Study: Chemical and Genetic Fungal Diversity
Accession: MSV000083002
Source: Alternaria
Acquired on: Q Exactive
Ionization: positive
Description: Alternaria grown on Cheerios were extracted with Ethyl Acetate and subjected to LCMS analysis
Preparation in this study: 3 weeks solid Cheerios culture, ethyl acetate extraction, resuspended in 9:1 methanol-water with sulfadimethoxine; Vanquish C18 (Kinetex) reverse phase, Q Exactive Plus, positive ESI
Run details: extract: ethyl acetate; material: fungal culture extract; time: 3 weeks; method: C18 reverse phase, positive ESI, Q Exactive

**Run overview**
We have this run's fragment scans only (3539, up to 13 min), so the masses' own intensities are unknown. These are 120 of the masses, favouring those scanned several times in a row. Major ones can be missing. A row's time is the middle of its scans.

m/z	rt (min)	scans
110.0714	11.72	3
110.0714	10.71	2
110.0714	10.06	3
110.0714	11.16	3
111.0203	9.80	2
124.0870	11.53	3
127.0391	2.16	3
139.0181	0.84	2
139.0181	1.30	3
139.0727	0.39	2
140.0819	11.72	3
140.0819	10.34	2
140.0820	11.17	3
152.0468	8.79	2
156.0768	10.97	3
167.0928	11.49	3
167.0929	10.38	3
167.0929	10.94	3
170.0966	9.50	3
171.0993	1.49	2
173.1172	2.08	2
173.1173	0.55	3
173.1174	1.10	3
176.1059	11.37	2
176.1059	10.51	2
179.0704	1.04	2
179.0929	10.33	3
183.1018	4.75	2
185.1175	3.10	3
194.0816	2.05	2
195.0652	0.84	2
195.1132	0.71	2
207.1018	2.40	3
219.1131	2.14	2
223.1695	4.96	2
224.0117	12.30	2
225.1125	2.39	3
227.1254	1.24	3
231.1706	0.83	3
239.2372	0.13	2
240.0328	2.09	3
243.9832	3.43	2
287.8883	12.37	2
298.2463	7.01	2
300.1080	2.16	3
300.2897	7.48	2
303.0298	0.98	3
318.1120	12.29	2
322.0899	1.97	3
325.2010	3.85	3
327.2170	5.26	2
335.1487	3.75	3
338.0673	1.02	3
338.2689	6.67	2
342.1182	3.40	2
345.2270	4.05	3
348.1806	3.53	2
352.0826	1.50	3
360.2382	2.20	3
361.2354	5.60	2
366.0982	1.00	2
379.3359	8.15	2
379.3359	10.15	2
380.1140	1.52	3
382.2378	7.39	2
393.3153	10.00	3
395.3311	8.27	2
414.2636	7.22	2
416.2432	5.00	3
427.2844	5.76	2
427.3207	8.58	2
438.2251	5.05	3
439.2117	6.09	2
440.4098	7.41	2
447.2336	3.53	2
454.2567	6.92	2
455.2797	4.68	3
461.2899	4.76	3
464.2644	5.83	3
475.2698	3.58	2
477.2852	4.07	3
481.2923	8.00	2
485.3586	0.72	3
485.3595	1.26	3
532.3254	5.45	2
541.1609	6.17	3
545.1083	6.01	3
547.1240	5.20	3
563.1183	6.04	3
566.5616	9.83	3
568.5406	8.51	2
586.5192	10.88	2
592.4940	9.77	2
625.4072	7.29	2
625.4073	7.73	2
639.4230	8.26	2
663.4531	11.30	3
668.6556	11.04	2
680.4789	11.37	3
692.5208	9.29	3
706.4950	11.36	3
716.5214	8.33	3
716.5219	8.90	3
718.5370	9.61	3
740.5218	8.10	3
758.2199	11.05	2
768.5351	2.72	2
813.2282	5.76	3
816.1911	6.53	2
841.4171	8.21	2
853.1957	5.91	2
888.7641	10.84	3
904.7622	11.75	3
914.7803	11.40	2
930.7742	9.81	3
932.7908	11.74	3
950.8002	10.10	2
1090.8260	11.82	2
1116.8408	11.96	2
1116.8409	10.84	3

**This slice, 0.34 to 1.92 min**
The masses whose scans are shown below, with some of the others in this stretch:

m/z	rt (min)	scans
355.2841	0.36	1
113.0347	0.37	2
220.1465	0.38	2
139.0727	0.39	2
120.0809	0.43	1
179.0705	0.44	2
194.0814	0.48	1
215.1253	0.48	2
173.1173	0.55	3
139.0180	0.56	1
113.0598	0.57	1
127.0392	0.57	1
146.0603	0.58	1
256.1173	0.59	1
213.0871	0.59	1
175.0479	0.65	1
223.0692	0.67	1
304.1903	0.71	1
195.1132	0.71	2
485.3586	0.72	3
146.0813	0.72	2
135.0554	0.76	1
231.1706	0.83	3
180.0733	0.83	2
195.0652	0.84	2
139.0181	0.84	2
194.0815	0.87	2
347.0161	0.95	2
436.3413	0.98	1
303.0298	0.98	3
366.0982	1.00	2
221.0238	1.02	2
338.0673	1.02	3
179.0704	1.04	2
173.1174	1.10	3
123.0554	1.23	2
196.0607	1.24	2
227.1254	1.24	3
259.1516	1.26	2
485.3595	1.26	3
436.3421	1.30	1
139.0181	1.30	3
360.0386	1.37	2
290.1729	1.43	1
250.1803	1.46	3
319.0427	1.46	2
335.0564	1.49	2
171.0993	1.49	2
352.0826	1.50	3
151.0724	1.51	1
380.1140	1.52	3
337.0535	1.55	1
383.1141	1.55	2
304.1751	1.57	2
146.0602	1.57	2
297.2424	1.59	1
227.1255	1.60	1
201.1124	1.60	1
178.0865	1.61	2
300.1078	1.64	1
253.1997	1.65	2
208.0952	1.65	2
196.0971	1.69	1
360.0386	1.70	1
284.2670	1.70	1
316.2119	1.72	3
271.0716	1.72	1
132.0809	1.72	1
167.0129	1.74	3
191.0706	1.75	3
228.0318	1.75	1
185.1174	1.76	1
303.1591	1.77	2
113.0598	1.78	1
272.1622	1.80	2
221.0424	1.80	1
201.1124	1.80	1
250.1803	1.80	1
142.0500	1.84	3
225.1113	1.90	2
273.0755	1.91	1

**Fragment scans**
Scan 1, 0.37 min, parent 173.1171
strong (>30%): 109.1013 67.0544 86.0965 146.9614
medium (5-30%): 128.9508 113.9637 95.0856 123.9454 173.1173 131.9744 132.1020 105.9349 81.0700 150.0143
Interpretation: Mass differences fit CH2O2 + H2O to 109.1013. Low-mass fragments fit 132.1020 C6H14NO2+, 109.1013 C8H13+, 95.0856 C7H11+, 81.0700 C6H9+, 67.0544 C5H7+.

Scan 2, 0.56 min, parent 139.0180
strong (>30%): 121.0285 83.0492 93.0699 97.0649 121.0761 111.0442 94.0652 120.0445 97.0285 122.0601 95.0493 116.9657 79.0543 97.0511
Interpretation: No confident match or formula.

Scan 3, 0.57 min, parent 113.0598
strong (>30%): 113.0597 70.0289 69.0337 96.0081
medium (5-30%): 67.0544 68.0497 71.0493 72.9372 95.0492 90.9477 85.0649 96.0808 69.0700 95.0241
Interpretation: Mass differences fit H2O to 95.0492, CO to 85.0649, C2H2O to 71.0493, CH2O2 to 67.0544. Composition C6H9O2+; not identified further.

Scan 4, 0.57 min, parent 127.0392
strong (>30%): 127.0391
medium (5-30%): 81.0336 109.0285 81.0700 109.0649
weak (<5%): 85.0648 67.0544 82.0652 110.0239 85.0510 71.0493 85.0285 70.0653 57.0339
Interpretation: Mass differences fit H2O to 109.0285, C2H2O to 85.0285, CH2O2 to 81.0336. Low-mass fragments fit 109.0285 C6H5O2+, 85.0285 C4H5O2+, 81.0336 C5H5O+, 71.0493 C4H7O+, 67.0544 C5H7+.

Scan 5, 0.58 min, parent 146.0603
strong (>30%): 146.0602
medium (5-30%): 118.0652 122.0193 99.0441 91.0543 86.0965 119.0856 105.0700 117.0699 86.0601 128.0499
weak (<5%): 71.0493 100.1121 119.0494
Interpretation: Mass differences fit H2O to 128.0499, HCN to 119.0494, CO to 118.0652. Ion formula probably C9H8NO+.

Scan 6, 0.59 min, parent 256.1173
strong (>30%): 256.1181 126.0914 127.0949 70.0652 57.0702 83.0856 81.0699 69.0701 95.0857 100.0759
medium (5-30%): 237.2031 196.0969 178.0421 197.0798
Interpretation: Mass differences fit C2H4O2 to 196.0969. Ion formula probably C12H18NO5+. A better scan would help confirm this.

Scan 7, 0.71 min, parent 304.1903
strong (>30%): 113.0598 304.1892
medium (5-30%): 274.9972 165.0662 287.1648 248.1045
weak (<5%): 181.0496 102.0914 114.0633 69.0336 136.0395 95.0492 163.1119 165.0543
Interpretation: Ion formula probably C18H26NO3+. The call may need more than this one scan.

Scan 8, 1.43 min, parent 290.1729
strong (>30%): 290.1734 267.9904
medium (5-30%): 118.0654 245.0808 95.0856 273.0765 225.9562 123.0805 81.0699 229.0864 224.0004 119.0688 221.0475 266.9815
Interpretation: Composition C15H25NNaO3+; not identified further. Another ion of the same compound would help confirm this.

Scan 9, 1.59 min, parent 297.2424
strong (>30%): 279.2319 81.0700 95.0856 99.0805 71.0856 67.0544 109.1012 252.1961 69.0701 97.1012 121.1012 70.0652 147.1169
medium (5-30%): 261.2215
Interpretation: Mass differences fit H2O to 279.2319, 2 H2O to 261.2215. Low-mass fragments fit 99.0805 C6H11O+, 95.0856 C7H11+, 81.0700 C6H9+, 71.0856 C5H11+, 67.0544 C5H7+.

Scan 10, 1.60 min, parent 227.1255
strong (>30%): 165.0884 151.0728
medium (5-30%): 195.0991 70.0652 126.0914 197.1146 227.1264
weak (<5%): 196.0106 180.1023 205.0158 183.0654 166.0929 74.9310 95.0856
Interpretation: Mass differences fit CH4O to 195.0991. Low-mass fragments fit 70.0652 C4H8N+. Candidate ion formulas, none certain: C10H20NaO4+ 0.11.

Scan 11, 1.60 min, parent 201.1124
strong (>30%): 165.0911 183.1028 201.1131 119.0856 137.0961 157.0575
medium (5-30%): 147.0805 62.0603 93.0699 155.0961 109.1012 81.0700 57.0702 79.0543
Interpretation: Mass differences fit H2O to 183.1028, 2 H2O to 165.0911, 3 H2O to 147.0805, CH2O2 + H2O to 137.0961. Likely formula C10H16O4 ([M+H]+, ion C10H17O4+).

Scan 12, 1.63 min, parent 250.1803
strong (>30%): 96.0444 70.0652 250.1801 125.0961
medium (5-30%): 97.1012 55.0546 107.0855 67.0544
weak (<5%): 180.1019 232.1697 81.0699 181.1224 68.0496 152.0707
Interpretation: [M+H]+ of C15H23NO2; best candidate, uncertain: 1-(2,3-dihydro-1H-pyrrol-1-yl)-2-methyldec-8-ene-1,3-dione, CC=CCCCCC(=O)C(C)C(=O)N1C=CCC1.
Ranked candidates for C15H23NO2 [M+H]+:
1-(2,3-dihydro-1H-pyrrol-1-yl)-2-methyldec-8-ene-1,3-dione, CC=CCCCCC(=O)C(C)C(=O)N1C=CCC1: 0.51
something else: 0.49

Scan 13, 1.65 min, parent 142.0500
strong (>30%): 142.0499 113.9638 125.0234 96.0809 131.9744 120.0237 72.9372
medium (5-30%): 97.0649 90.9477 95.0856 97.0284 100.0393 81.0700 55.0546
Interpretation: Mass differences fit NH3 to 125.0234, C2H2O to 100.0393, CH3NO to 97.0284. Composition C6H8NO3+; not identified further. A better scan would help confirm this.

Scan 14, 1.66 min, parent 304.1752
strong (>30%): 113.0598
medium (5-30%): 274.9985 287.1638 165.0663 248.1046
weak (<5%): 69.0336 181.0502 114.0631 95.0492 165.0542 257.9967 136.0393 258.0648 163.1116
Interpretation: [M+NH4]+ of C14H22O6; best candidate, uncertain: C=C(C)C(=O)OCCOCCOCCOC(=O)C(=C)C. A better scan would help confirm this.
Ranked candidates for C14H22O6 [M+NH4]+:
C=C(C)C(=O)OCCOCCOCCOC(=O)C(=C)C: 0.59
something else: 0.41

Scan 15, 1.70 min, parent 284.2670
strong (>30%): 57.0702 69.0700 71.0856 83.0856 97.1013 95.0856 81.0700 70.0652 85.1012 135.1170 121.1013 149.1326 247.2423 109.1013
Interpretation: Low-mass fragments fit 83.0856 C6H11+, 81.0700 C6H9+, 71.0856 C5H11+, 69.0700 C5H9+, 57.0702 C4H9+.

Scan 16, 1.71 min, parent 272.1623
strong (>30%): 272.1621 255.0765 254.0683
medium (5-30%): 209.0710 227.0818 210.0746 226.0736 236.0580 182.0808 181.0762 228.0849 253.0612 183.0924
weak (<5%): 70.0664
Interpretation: Composition C15H23NNaO2+; not identified further. Another ion of the same compound would help confirm this. Some main peaks are unassigned, so the spectrum may be mixed.

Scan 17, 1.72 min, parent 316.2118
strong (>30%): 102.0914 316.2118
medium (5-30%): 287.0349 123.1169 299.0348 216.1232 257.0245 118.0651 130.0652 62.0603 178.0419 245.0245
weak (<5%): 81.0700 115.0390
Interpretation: Fragment formulas: 216.1232 C10H18NO4+, 123.1169 C9H15+, 118.0651 C8H8N+, 102.0914 C5H12NO+. Tentatively COC(=O)CCC(=O)OCCN1C(C)(C)CC(O)CC1(C)C or a related isomer (C16H29NO5, [M+H]+).
Ranked candidates for C16H29NO5 [M+H]+:
COC(=O)CCC(=O)OCCN1C(C)(C)CC(O)CC1(C)C: 0.12
C=C(CC(=O)OC)OOCCN1C(C)(C)CC(O)CC1(C)C: 0.03
something else: 0.85

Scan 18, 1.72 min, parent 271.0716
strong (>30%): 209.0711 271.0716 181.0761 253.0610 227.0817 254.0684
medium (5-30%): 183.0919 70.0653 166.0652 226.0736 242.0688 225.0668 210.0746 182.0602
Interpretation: Likely formula C14H10N2O4 ([M+H]+, ion C14H11N2O4+).
Ranked candidates for C14H10N2O4 [M+H]+:
5,10-dihydrophenazine-2,7-dicarboxylic acid, O=C(O)c1ccc2c(c1)Nc1ccc(C(=O)O)cc1N2: 0.18
5,5a-dihydrophenazine-1,6-dicarboxylic acid, O=C(O)C1=CC=CC2=Nc3c(cccc3C(=O)O)NC12: 0.12
10H-phenazine-1,5-dicarboxylic acid, O=C(O)c1cccc2c1Nc1ccccc1N2C(=O)O: 0.06
1,10-phenanthroline-1,10-dicarboxylic acid, O=C(O)N1C=CC=c2ccc3c(c21)N(C(=O)O)C=CC=3: 0.03
something else: 0.61

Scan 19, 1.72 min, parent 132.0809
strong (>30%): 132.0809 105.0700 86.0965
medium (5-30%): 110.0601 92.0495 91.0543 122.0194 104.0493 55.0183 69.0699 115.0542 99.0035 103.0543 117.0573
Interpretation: Assigned product ions: 105.0700 C8H9+, 92.0495 C6H6N+. Composition C9H10N+; not identified further.

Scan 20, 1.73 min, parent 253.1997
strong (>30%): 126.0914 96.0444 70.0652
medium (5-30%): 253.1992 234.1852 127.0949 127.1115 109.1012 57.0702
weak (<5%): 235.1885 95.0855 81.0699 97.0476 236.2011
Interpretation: Composition C15H26NO2+; not identified further. What was isolated is the M+1 isotope of that ion.

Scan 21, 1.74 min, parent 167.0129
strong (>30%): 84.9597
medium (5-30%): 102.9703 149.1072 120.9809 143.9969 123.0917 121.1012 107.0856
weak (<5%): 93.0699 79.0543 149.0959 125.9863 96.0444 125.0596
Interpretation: Reads as calcium adduct ion (CaC5H7N2O2+).

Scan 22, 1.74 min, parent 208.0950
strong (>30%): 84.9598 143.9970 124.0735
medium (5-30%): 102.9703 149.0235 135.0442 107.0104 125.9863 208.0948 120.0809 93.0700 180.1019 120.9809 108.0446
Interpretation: Ion formula probably C9H15NNaO3+. Another ion of the same compound would help confirm this. Some main peaks are unassigned, so the spectrum may be mixed.

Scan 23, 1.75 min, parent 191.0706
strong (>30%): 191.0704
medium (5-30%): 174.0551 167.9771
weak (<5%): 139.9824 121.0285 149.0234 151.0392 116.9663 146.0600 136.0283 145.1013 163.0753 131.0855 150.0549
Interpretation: Mass differences fit C3H6 to 149.0234. Ion formula probably C11H11O3+. A better scan would help confirm this.

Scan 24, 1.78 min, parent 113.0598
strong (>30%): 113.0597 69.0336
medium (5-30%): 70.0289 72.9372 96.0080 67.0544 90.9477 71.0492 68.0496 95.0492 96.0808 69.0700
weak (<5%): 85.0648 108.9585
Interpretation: Mass differences fit H2O to 95.0492, C2H2O to 71.0492, CH2O2 to 67.0544. Fragments: 95.0492 C6H7O+, 71.0492 C4H7O+, 69.0336 C4H5O+, 67.0544 C5H7+. Composition C6H9O2+; not identified further.

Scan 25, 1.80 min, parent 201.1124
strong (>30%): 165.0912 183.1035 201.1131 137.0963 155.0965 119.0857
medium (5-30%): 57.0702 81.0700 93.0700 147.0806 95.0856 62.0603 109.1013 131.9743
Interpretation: Mass differences fit 2 H2O to 165.0912, 3 H2O to 147.0806, CH2O2 + H2O to 137.0963. Assigned ions: 165.0912 C10H13O2+, 137.0963 C9H13O+, 119.0857 C9H11+. Likely formula C10H16O4 ([M+H]+, ion C10H17O4+).

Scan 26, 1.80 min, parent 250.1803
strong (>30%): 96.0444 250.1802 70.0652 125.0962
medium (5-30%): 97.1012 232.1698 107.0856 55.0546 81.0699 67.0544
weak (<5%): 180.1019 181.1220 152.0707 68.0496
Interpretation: [M+H]+ of C15H23NO2; best candidate, uncertain: 1-(2,3-dihydro-1H-pyrrol-1-yl)-2-methyldec-8-ene-1,3-dione, CC=CCCCCC(=O)C(C)C(=O)N1C=CCC1.
Ranked candidates for C15H23NO2 [M+H]+:
1-(2,3-dihydro-1H-pyrrol-1-yl)-2-methyldec-8-ene-1,3-dione, CC=CCCCCC(=O)C(C)C(=O)N1C=CCC1: 0.51
something else: 0.49

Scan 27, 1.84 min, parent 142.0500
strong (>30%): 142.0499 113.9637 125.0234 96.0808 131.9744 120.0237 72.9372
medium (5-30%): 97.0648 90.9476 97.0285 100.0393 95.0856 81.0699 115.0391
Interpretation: Mass differences fit NH3 to 125.0234, HCN to 115.0391, C2H2O to 100.0393, CH3NO to 97.0285. Composition C6H8NO3+; not identified further. A better scan would help confirm this.

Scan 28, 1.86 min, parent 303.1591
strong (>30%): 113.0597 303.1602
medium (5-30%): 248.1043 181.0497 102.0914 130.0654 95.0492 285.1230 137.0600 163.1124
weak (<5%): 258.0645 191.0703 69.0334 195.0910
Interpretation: Likely formula C18H22O4 ([M+H]+, ion C18H23O4+).
Ranked candidates for C18H22O4 [M+H]+:
Solanapyrone A, COc1cc(C2C(C)C=CC3CCCCC32)oc(=O)c1C=O: 0.09
prosolanapyrone III, CC=CC=CCCCCC=Cc1cc(OC)c(C=O)c(=O)o1: 0.08
something else: 0.83

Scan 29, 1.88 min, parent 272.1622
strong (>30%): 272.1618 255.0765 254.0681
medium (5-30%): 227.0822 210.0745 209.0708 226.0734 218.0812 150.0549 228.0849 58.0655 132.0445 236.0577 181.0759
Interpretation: Low-mass fragments fit 58.0655 C3H8N+.

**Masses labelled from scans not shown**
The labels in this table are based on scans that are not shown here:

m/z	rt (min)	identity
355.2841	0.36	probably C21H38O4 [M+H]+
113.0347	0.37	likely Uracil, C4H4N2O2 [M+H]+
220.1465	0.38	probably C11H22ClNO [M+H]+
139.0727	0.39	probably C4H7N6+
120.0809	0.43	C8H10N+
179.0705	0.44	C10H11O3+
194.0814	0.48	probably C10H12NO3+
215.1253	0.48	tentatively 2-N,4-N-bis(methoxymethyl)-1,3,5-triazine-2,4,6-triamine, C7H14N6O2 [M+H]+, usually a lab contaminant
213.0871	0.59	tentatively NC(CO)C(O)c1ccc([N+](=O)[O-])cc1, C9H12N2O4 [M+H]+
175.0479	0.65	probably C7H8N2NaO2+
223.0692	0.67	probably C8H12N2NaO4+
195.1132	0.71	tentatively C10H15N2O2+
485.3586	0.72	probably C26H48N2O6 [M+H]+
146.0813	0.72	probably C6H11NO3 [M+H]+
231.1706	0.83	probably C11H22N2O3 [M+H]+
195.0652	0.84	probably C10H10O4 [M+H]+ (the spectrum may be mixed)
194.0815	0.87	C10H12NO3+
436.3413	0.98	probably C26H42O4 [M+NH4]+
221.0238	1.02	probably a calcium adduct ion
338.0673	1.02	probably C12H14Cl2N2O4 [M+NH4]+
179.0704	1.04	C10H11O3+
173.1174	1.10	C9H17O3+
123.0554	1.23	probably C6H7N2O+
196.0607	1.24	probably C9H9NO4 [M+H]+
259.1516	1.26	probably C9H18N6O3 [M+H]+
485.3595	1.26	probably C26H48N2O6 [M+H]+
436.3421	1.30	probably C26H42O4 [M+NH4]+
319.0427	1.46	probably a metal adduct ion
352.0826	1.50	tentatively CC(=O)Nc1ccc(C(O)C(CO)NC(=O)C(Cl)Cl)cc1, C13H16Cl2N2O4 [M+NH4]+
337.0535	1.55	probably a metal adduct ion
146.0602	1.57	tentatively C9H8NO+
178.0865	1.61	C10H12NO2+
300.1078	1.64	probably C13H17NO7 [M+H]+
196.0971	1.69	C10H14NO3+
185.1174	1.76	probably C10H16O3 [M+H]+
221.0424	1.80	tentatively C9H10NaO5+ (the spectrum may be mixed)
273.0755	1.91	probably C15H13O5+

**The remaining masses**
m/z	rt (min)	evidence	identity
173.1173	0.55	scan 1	unknown
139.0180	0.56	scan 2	unknown
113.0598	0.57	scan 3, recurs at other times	probably C6H9O2+ (perhaps background, or a peak's tail)
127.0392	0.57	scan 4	unknown
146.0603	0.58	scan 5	tentatively C9H8NO+
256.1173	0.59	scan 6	tentatively C12H18NO5+
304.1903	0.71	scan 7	tentatively C18H26NO3+
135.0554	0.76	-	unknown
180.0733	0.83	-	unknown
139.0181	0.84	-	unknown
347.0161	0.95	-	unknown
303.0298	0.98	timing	probably [M+H-H2O]+ of the molecule that gives 338.0673 (C12H14Cl2N2O4)
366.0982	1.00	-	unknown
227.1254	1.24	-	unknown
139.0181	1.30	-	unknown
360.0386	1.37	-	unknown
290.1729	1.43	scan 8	probably C15H25NNaO3+
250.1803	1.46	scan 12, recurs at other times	tentatively 1-(2,3-dihydro-1H-pyrrol-1-yl)-2-methyldec-8-ene-1,3-dione, C15H23NO2 [M+H]+ (perhaps background, or a peak's tail)
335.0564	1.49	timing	probably [M+H]+ of the molecule that gives 352.0826 (tentatively CC(=O)Nc1ccc(C(O)C(CO)NC(=O)C(Cl)Cl)cc1)
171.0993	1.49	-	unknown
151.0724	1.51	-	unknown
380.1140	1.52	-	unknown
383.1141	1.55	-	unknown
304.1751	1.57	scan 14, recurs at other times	tentatively C=C(C)C(=O)OCCOCCOCCOC(=O)C(=C)C, C14H22O6 [M+NH4]+, usually a lab contaminant (perhaps background, or a peak's tail)
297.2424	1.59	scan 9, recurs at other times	unknown (perhaps background, or a peak's tail)
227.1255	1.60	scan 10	unknown
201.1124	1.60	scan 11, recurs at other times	probably C10H16O4 [M+H]+ (perhaps background, or a peak's tail)
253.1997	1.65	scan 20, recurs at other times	perhaps an isotope peak of C15H26NO2+ (perhaps background, or a peak's tail)
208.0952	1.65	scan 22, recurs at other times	tentatively C9H15NNaO3+ (the spectrum may be mixed) (perhaps background, or a peak's tail)
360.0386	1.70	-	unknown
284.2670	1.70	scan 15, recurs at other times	unknown (perhaps background, or a peak's tail)
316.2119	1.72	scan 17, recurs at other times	tentatively COC(=O)CCC(=O)OCCN1C(C)(C)CC(O)CC1(C)C or an isomer, C16H29NO5 [M+H]+, usually a lab contaminant (perhaps background, or a peak's tail)
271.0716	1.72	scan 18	probably C14H10N2O4 [M+H]+
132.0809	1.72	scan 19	C9H10N+
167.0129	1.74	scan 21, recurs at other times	probably a calcium adduct ion (perhaps background, or a peak's tail)
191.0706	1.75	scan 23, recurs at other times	tentatively C11H11O3+ (perhaps background, or a peak's tail)
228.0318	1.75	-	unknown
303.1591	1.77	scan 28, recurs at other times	probably C18H22O4 [M+H]+ (perhaps background, or a peak's tail)
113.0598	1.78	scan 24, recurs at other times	probably C6H9O2+ (perhaps background, or a peak's tail)
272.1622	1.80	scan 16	probably C15H23NNaO2+ (the spectrum may be mixed)
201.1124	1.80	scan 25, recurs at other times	probably C10H16O4 [M+H]+ (perhaps background, or a peak's tail)
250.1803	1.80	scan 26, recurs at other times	tentatively 1-(2,3-dihydro-1H-pyrrol-1-yl)-2-methyldec-8-ene-1,3-dione, C15H23NO2 [M+H]+ (perhaps background, or a peak's tail)
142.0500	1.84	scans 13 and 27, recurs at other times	probably C6H8NO3+ (perhaps background, or a peak's tail)
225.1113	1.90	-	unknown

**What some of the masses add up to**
- At 1.02 min, 2 masses probably come from one molecule, C12H14Cl2N2O4: 338.0673 [M+NH4]+ and 303.0298 [M+H-H2O]+.
- At 1.50 min, 2 masses probably come from one molecule, tentatively CC(=O)Nc1ccc(C(O)C(CO)NC(=O)C(Cl)Cl)cc1 (C13H16Cl2N2O4): 352.0826 [M+NH4]+ and 335.0564 [M+H]+.